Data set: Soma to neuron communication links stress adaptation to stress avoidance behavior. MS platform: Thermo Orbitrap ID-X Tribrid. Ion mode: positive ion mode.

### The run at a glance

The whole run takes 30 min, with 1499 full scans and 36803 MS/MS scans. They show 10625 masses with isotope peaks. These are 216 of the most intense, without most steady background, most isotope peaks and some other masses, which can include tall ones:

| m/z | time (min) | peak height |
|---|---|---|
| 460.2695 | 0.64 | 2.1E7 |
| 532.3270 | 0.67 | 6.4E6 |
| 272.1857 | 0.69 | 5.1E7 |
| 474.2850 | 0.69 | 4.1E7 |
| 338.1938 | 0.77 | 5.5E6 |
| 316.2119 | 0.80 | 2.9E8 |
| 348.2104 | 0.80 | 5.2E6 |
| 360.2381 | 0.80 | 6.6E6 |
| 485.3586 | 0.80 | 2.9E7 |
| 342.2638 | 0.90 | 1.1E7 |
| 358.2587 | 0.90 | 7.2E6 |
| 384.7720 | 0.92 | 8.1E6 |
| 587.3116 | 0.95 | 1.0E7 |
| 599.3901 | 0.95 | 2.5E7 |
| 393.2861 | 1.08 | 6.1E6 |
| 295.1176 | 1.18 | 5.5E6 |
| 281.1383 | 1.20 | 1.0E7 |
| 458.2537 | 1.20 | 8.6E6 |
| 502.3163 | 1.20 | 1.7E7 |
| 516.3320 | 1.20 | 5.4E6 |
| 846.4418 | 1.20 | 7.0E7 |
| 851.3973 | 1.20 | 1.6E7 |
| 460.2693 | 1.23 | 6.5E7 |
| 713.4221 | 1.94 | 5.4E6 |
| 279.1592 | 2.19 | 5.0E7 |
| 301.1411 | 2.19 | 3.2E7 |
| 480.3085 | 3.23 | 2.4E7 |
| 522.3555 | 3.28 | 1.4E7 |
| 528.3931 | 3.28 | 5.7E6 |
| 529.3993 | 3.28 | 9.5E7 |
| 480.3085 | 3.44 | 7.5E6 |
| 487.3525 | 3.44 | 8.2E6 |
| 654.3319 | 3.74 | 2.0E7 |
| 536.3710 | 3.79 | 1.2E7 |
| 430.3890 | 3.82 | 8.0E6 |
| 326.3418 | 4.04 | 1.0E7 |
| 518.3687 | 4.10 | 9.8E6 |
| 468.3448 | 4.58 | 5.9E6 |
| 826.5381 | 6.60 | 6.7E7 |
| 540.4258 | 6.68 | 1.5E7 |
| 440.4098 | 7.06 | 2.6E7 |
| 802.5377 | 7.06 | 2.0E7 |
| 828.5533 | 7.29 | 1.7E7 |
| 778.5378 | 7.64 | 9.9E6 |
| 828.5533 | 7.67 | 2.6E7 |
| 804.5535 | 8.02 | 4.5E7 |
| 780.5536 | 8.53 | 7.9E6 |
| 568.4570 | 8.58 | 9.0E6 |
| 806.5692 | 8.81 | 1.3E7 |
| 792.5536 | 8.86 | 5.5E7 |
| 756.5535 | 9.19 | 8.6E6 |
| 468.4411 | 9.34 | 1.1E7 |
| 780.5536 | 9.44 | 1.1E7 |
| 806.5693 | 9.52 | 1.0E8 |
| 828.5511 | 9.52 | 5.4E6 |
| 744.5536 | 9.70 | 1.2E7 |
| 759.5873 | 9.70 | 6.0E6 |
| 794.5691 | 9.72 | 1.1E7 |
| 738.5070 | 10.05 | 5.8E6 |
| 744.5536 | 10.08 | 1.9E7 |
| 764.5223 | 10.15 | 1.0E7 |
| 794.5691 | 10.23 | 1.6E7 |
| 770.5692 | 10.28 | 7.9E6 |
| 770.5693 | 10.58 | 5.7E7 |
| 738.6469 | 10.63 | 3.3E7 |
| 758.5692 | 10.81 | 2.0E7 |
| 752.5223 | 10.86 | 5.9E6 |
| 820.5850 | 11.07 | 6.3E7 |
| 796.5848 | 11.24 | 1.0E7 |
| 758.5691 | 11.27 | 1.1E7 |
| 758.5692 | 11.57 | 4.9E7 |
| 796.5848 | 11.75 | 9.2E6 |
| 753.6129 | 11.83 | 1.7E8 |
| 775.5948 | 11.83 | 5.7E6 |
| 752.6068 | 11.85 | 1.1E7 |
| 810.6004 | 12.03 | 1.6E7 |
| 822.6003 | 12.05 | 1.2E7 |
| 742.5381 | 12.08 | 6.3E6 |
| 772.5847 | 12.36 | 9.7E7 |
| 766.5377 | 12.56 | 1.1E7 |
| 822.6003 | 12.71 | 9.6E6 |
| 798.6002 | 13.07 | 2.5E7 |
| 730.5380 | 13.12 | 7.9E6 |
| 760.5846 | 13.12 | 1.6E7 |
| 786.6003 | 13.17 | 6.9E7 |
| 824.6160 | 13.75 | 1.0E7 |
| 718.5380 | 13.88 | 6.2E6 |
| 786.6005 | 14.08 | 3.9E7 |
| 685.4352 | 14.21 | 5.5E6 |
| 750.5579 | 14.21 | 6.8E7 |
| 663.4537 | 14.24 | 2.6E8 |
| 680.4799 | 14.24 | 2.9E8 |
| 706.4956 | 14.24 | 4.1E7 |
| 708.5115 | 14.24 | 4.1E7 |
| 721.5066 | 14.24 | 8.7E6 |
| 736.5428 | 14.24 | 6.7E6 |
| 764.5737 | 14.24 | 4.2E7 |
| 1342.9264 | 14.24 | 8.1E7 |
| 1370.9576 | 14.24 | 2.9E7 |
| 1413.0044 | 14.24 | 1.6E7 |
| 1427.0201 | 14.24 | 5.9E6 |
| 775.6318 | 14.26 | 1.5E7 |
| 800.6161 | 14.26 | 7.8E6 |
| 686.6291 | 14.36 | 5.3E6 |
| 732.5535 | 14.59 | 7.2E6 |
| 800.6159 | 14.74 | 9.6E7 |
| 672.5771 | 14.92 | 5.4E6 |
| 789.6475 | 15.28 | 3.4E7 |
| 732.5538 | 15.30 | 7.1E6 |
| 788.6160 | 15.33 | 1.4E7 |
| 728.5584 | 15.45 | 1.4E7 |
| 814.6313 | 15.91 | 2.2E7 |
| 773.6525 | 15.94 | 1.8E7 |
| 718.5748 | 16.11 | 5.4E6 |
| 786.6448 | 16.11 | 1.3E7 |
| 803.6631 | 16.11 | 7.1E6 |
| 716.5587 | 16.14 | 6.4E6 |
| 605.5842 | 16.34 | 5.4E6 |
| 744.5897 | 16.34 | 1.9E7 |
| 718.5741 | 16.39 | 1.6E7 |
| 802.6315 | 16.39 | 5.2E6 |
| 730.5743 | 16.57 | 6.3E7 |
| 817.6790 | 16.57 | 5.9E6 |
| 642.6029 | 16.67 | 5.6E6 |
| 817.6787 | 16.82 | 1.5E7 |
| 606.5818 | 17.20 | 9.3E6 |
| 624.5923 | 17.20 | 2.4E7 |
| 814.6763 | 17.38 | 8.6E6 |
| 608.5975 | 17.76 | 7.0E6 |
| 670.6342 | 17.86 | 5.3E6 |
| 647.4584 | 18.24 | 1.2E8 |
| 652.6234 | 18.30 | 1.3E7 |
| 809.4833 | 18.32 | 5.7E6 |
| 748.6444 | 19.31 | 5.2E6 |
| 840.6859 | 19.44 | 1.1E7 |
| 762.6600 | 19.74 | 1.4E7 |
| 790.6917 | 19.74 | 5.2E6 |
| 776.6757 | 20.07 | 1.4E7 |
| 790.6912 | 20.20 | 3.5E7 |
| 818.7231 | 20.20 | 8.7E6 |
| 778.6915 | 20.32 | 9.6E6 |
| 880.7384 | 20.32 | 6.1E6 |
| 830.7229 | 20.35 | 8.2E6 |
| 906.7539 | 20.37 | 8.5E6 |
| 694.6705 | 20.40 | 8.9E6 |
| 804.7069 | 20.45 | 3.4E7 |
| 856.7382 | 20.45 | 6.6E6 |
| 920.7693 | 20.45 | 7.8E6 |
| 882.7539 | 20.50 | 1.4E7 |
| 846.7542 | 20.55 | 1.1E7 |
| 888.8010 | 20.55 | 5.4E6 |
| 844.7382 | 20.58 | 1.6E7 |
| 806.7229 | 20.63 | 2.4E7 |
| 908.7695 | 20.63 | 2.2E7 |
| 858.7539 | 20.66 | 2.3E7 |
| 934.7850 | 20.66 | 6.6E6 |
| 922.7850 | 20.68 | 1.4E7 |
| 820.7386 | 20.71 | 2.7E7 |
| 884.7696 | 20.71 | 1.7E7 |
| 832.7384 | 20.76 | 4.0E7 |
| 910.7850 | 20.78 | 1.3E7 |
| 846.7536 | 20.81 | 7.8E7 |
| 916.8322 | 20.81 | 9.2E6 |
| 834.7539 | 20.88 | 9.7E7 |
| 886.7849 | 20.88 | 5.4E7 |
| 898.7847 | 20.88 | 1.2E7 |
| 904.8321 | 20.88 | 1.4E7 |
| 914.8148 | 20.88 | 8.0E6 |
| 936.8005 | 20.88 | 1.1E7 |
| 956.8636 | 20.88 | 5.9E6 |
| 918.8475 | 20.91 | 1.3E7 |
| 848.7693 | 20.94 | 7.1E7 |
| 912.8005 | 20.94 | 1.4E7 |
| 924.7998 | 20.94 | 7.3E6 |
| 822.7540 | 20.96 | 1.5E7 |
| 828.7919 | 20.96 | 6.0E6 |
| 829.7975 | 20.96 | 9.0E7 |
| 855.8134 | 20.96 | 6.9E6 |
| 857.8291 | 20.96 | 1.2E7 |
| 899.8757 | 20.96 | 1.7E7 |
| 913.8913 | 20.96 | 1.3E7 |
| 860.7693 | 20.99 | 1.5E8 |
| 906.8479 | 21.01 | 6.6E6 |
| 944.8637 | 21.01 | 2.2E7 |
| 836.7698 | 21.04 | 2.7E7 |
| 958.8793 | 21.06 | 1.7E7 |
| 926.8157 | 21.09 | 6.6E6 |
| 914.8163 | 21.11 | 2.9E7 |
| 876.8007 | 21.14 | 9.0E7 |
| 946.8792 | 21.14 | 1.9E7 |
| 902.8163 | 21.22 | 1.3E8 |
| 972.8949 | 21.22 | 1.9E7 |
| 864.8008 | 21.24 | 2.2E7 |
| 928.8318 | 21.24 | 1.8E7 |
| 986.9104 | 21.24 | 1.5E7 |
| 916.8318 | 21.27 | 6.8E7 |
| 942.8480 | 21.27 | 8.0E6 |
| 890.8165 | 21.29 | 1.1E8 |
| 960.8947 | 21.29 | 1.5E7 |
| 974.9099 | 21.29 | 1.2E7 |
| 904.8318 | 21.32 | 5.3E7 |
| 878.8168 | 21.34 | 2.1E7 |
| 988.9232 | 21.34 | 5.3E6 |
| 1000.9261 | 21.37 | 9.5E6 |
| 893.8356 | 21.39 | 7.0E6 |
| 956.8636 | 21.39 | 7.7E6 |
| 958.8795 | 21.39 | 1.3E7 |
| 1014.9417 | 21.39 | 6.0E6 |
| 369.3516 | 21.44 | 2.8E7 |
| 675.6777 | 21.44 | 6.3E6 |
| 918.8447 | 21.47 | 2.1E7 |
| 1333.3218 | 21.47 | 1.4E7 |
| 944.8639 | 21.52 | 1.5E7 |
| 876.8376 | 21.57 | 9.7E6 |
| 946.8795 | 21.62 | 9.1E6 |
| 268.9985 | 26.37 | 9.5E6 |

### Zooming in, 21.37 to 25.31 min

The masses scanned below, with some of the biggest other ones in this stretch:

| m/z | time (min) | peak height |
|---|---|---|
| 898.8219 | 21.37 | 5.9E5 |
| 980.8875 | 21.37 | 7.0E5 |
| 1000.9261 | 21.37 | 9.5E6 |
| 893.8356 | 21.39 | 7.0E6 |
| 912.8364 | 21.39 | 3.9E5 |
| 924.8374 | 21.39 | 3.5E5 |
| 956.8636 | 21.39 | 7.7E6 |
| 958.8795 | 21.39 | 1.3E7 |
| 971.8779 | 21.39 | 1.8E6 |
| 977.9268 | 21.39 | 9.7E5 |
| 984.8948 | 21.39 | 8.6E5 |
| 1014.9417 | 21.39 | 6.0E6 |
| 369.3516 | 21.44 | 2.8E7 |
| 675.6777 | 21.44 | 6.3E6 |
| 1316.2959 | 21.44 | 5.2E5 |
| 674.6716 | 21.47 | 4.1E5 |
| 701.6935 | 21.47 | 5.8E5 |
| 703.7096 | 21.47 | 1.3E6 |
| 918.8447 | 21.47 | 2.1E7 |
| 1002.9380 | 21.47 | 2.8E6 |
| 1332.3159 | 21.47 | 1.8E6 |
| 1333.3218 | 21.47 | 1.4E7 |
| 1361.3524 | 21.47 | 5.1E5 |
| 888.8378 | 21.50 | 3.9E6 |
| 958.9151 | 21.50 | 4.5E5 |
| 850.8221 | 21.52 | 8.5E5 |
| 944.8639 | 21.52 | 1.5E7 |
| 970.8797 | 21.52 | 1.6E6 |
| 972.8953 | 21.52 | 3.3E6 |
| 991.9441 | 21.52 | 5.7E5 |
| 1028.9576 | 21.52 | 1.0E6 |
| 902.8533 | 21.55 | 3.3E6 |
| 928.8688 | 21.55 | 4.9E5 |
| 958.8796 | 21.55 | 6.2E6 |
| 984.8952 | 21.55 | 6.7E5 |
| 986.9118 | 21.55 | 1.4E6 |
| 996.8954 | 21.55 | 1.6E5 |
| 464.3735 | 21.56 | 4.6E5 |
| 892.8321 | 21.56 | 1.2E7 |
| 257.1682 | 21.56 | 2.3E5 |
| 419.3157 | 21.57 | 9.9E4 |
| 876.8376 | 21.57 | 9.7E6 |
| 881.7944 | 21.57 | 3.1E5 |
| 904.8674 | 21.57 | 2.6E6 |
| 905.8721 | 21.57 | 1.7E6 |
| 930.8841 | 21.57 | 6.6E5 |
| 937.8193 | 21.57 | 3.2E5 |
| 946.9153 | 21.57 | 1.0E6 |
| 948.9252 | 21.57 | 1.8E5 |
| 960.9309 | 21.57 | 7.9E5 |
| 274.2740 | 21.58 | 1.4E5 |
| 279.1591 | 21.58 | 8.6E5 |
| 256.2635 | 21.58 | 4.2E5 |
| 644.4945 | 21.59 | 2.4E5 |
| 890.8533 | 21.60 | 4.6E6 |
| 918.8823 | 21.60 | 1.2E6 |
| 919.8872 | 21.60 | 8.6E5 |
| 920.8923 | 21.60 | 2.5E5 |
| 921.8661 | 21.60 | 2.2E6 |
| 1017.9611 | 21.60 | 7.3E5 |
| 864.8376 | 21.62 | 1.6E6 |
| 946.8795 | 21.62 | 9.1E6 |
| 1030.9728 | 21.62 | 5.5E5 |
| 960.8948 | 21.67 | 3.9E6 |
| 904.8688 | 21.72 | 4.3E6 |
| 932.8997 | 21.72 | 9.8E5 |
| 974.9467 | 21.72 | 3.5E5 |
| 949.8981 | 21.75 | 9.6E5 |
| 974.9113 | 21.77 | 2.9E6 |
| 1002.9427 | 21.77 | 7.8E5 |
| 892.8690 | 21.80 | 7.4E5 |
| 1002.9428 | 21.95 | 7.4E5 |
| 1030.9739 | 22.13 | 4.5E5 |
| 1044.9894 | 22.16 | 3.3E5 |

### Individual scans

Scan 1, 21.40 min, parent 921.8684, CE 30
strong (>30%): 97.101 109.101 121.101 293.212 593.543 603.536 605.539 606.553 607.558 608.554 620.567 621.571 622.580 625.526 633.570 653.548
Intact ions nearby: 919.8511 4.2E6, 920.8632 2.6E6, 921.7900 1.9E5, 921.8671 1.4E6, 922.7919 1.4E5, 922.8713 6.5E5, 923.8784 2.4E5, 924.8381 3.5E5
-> Ion formula probably C58H114NO6+. What was isolated is the M+1 isotope of that ion.

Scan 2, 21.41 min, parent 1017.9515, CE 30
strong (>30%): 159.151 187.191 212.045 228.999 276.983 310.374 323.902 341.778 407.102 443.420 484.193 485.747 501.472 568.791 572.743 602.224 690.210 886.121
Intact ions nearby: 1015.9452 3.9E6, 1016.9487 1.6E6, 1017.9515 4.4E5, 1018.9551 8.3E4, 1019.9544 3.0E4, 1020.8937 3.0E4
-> Ion formula probably C64H125N2O6+. Another ion of the same compound would help confirm this. Much of the strong signal is not assigned to this ion.

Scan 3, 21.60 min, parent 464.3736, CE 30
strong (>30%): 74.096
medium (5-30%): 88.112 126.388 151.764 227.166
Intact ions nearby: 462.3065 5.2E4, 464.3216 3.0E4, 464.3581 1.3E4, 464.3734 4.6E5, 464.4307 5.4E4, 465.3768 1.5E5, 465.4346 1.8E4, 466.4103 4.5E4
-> Ion formula probably C28H50NO4+. Estimated probability 0.81.
Peaks:
- 74.096 = C4H12N+
- 88.112 = C5H14N+

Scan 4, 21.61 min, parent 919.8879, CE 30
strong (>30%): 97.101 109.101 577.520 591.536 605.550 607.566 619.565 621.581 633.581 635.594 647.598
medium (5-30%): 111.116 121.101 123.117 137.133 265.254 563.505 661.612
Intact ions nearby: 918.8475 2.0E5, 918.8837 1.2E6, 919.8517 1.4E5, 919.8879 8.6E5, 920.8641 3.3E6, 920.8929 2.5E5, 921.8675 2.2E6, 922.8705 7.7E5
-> Ion formula probably C59H116NO5+.

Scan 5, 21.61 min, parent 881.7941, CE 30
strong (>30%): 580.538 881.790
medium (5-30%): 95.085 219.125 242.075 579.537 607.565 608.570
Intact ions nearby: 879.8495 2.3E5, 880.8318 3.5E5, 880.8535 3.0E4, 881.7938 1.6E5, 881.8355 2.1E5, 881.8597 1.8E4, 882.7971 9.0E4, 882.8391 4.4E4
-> Composition C56H106NaO5+; not identified further. Another ion of the same compound would help confirm this. The spectrum may be mixed.

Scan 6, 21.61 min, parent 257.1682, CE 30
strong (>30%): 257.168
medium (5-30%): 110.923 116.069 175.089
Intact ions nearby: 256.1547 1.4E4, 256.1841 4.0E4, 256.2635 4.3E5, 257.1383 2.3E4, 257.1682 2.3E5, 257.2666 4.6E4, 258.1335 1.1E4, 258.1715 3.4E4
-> Composition C13H25N2OS+; not identified further. A better scan would help confirm this.

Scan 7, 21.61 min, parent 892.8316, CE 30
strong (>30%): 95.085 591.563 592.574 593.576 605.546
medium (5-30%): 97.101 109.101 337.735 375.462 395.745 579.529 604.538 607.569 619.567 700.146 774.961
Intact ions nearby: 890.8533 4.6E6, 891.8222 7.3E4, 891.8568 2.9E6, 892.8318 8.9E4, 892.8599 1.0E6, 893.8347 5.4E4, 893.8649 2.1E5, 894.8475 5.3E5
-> Composition C56H110NO6+; not identified further. A better scan would help confirm this. The spectrum may be mixed.

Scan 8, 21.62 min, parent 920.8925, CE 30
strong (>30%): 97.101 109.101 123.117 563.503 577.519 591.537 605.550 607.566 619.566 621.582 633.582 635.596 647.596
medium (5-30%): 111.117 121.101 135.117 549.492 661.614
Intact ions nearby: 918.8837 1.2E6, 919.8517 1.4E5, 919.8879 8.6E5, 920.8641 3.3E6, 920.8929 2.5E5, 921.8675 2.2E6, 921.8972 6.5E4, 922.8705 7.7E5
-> Ion formula probably C59H116NO5+. The spectrum may be mixed.

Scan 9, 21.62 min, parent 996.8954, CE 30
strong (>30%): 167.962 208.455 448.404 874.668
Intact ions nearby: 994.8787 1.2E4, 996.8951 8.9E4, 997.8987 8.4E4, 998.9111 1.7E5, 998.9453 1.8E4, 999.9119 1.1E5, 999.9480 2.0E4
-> Ion formula probably C64H118NO6+. Much of the strong signal is not assigned to this ion.

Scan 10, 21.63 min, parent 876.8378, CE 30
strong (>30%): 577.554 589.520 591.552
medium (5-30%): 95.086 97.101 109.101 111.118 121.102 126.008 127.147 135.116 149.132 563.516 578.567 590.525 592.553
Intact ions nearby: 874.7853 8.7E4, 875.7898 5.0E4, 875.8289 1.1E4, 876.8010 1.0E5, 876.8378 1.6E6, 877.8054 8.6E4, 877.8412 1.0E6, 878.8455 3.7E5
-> Ion formula probably C56H110NO5+.

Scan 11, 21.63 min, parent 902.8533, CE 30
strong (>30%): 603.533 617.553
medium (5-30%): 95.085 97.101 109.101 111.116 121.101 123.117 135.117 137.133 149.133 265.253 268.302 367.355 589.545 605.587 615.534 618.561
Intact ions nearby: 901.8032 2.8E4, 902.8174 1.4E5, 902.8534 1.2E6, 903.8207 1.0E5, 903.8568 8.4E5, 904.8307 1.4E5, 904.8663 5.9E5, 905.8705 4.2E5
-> Composition C58H112NO5+; not identified further. Estimated probability 0.98. Class: Glycerolipids.
Peaks:
- 95.085 = C7H11+
- 97.101 = C7H13+
- 109.101 = C8H13+
- 111.116 = C8H15+
- 121.101 = C9H13+
- 123.117 = C9H15+
- 135.117 = C10H15+
- 137.133 = C10H17+
- 149.133 = C11H17+
- 265.253 = C18H33O+
- 603.533 = C39H71O4+
- 605.587 = C40H77O3+

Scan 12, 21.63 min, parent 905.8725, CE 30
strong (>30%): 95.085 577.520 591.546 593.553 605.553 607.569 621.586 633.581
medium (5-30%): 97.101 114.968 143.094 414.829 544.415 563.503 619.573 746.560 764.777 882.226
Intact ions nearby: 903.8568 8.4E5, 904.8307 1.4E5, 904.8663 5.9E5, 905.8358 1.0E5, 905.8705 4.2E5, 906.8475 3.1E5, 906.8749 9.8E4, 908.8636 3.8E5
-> Composition C58H114NO5+; not identified further. What was isolated is the M+1 isotope of that ion.

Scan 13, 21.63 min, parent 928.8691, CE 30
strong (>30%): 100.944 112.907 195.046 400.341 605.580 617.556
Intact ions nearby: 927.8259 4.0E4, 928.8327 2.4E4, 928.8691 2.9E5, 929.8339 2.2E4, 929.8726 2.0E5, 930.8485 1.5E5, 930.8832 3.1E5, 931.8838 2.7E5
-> Ion formula probably C60H114NO5+. A better scan would help confirm this.

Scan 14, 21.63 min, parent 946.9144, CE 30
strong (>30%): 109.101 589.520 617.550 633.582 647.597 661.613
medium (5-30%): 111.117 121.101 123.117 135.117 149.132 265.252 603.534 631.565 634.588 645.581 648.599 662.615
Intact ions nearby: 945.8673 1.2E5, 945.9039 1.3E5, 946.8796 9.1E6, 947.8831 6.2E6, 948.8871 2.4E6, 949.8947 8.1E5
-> Low-mass fragments fit 149.132 C11H17+, 135.117 C10H15+, 123.117 C9H15+, 121.101 C9H13+, 111.117 C8H15+, 109.101 C8H13+. The spectrum may be mixed.

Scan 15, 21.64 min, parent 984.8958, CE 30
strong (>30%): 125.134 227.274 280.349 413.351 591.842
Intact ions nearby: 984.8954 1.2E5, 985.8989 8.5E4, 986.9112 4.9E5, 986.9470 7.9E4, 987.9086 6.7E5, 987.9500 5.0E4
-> Composition C63H118NO6+; not identified further.

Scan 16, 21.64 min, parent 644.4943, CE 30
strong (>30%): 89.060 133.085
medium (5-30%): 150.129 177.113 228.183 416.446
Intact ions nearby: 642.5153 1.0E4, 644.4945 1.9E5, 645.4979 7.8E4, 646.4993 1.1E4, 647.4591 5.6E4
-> C32H70NO11+; most likely C32H66O11 as [M+NH4]+. No structure assigned. Estimated probability 0.86. Class: Organooxygen compounds.
Candidates for C32H66O11 [M+NH4]+, with the chance of each:
- CCCCCCCCCCCCOCCOCCOCCOCCOCCOCCOCCOCCOCCOCCO: 37%
- CC(C)CC(C)CC(CC(C)C)OCCOCCOCCOCCOCCOCCOCCOCCOCCOCCO: 6%
- CCCCCCCCCCC(C)OCCOCCOCCOCCOCCOCCOCCOCCOCCOCCO (in silico): 4%
- something else: 53%
Peaks:
- 89.060 = C4H9O2+
- 133.085 = C6H13O3+
- 177.113 = C8H17O4+

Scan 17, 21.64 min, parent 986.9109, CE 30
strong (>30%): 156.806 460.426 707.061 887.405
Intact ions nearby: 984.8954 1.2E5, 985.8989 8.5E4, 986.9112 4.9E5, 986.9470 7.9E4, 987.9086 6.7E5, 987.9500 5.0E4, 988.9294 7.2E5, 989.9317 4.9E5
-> Ion formula probably C63H120NO6+. Much of the strong signal is not assigned to this ion.

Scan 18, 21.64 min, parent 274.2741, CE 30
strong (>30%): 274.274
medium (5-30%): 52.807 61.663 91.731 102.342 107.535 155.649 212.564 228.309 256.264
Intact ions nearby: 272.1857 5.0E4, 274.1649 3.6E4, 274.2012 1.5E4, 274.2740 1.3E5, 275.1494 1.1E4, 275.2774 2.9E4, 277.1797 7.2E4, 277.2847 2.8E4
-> Ion formula probably C16H36NO2+. Another ion of the same compound would help confirm this.

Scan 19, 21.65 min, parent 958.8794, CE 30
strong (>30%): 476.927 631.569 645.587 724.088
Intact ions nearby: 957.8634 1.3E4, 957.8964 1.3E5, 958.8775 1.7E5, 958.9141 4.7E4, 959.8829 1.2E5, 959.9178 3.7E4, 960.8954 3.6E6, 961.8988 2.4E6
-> Composition C61H116NO6+; not identified further.

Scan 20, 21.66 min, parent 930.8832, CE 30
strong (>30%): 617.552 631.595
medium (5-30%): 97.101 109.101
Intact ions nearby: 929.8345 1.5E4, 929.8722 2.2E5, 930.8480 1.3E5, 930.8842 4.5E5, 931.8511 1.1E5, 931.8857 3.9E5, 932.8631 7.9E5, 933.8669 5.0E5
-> Ion formula probably C60H116NO5+. A better scan would help confirm this.

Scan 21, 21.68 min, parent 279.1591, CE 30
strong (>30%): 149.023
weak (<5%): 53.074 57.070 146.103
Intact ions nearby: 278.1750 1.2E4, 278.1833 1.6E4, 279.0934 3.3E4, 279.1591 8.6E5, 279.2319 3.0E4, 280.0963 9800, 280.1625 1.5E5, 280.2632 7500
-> C16H23O4+; most likely C16H22O4 as [M+H]+. No structure assigned. Estimated probability 0.83. Class: Benzene and substituted derivatives.
Peaks:
- 149.023 = C8H5O3+

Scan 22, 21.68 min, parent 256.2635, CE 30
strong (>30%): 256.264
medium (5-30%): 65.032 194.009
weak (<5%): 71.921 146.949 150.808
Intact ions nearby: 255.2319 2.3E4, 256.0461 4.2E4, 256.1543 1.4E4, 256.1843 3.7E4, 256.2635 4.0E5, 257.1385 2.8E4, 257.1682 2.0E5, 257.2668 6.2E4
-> Ion formula probably C16H34NO+. A better scan would help confirm this.

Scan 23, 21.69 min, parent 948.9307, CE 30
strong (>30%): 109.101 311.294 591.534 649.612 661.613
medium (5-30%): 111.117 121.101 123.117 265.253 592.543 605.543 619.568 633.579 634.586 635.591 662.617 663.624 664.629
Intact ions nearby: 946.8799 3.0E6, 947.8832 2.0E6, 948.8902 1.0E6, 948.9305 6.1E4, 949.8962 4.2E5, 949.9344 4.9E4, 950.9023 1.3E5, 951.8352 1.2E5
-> Ion formula probably C61H122NO5+. The spectrum may be mixed.

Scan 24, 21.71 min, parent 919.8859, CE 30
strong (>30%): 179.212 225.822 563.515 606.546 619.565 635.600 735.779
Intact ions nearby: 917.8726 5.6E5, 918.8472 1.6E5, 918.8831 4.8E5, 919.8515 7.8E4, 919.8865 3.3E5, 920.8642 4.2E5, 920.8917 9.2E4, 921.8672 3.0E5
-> Composition C59H116NO5+; not identified further. What was isolated is the M+1 isotope of that ion.

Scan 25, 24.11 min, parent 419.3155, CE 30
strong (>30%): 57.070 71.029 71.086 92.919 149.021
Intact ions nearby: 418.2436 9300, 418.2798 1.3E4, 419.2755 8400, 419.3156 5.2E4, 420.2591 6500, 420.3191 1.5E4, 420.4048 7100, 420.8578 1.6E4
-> C26H43O4+; most likely C26H42O4 as [M+H]+. No structure assigned. Much of the strong signal is not assigned to this ion.

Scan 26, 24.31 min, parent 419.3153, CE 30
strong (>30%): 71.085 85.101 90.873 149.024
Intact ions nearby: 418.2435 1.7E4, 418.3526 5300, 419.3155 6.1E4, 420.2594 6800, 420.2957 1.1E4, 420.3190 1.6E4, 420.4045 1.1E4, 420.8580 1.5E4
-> C26H43O4+; most likely C26H42O4 as [M+H]+. No structure assigned. Estimated probability 0.92. Class: Benzene and substituted derivatives.
Candidates for C26H42O4 [M+H]+, with the chance of each:
- Maxacalcitol, C=C1C(=CC=C2CCCC3(C)C2CCC3C(C)OCCC(C)(C)O)CC(O)CC1O: 32%
- Diisononyl phthalate, CC(C)CCCCCCOC(=O)c1ccccc1C(=O)OCCCCCCC(C)C: 4%
- something else: 64%
Peaks:
- 71.085 = C5H11+
- 85.101 = C6H13+
- 149.024 = C8H5O3+

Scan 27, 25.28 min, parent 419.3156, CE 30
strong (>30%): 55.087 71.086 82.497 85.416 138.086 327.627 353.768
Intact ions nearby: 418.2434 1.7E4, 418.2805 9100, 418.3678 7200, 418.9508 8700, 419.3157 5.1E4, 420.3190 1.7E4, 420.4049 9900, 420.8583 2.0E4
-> Ion formula probably C26H43O4+. A better scan would help confirm this. Much of the strong signal is not assigned to this ion.

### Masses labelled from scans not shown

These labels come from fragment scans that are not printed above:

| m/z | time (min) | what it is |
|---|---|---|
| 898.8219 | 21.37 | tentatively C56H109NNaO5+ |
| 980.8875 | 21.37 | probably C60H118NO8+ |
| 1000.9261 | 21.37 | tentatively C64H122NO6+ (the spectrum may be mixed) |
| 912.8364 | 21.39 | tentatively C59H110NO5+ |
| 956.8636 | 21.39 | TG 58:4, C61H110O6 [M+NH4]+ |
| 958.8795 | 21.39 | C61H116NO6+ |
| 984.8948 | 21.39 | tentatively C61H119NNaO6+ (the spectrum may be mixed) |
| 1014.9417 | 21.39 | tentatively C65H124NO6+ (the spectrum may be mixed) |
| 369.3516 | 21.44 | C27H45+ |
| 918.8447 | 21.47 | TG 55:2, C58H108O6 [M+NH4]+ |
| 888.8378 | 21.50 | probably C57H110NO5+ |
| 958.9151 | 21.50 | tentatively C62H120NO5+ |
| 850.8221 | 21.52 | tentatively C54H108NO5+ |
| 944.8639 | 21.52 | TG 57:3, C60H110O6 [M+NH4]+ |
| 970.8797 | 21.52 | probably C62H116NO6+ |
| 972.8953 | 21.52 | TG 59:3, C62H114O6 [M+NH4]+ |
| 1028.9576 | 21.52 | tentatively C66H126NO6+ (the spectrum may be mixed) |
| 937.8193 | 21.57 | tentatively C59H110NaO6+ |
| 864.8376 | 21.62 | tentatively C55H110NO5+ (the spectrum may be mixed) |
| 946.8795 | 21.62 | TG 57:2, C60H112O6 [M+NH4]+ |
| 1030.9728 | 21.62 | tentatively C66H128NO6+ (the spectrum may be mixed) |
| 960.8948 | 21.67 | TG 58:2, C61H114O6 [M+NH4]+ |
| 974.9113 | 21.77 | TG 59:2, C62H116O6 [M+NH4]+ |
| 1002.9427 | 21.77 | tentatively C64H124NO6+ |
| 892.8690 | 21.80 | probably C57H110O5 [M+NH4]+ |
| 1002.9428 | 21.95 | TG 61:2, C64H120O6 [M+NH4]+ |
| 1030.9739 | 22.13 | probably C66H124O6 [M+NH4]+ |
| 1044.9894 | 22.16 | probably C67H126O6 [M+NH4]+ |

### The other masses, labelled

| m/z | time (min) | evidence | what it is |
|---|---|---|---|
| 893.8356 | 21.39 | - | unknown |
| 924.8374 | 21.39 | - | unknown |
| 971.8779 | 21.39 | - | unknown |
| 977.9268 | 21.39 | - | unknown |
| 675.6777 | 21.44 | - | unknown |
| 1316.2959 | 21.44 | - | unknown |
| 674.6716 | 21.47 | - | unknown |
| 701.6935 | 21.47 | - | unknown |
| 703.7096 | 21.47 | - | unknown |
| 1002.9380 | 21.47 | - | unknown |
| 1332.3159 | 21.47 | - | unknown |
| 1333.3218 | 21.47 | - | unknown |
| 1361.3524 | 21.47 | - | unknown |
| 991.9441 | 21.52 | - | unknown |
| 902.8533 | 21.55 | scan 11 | C58H112NO5+ |
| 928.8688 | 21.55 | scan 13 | tentatively C60H114NO5+ |
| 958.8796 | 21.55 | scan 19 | probably C61H116NO6+ |
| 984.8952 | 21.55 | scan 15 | probably C63H118NO6+ |
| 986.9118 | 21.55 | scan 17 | tentatively C63H120NO6+ (the spectrum may be mixed) |
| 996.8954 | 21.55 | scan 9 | tentatively C64H118NO6+ (the spectrum may be mixed) |
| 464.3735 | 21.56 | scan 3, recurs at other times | tentatively C28H50NO4+ (perhaps background, or a peak's tail) |
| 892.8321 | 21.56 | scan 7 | probably C56H110NO6+ (the spectrum may be mixed) |
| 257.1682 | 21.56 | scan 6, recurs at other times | probably C13H25N2OS+ (perhaps background, or a peak's tail) |
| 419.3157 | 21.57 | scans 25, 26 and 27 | probably C26H42O4 [M+H]+ (the spectrum may be mixed) |
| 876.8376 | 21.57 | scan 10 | tentatively C56H110NO5+ |
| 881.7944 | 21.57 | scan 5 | probably C56H106NaO5+ (the spectrum may be mixed) |
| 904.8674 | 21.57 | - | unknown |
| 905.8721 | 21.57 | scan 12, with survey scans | probably an isotope peak of 904.8674 |
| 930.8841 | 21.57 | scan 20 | tentatively C60H116NO5+ |
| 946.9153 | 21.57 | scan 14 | unknown |
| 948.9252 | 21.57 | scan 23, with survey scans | probably an isotope peak of 946.9153, and not the ion that its scan alone suggests |
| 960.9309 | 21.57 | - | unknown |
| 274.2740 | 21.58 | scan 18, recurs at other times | tentatively C16H36NO2+ (perhaps background, or a peak's tail) |
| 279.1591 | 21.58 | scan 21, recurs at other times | probably C16H22O4 [M+H]+ (perhaps background, or a peak's tail) |
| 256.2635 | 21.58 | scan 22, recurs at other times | tentatively C16H34NO+ (perhaps background, or a peak's tail) |
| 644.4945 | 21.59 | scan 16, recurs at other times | probably C32H66O11 [M+NH4]+ (perhaps background, or a peak's tail) |
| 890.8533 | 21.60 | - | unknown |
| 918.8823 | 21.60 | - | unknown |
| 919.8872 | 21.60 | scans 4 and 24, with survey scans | probably an isotope peak of 918.8823 |
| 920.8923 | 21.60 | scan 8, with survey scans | probably an isotope peak of 918.8823 |
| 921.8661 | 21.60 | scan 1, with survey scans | probably an isotope peak of 918.8447 |
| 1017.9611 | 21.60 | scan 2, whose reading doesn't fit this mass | unknown |
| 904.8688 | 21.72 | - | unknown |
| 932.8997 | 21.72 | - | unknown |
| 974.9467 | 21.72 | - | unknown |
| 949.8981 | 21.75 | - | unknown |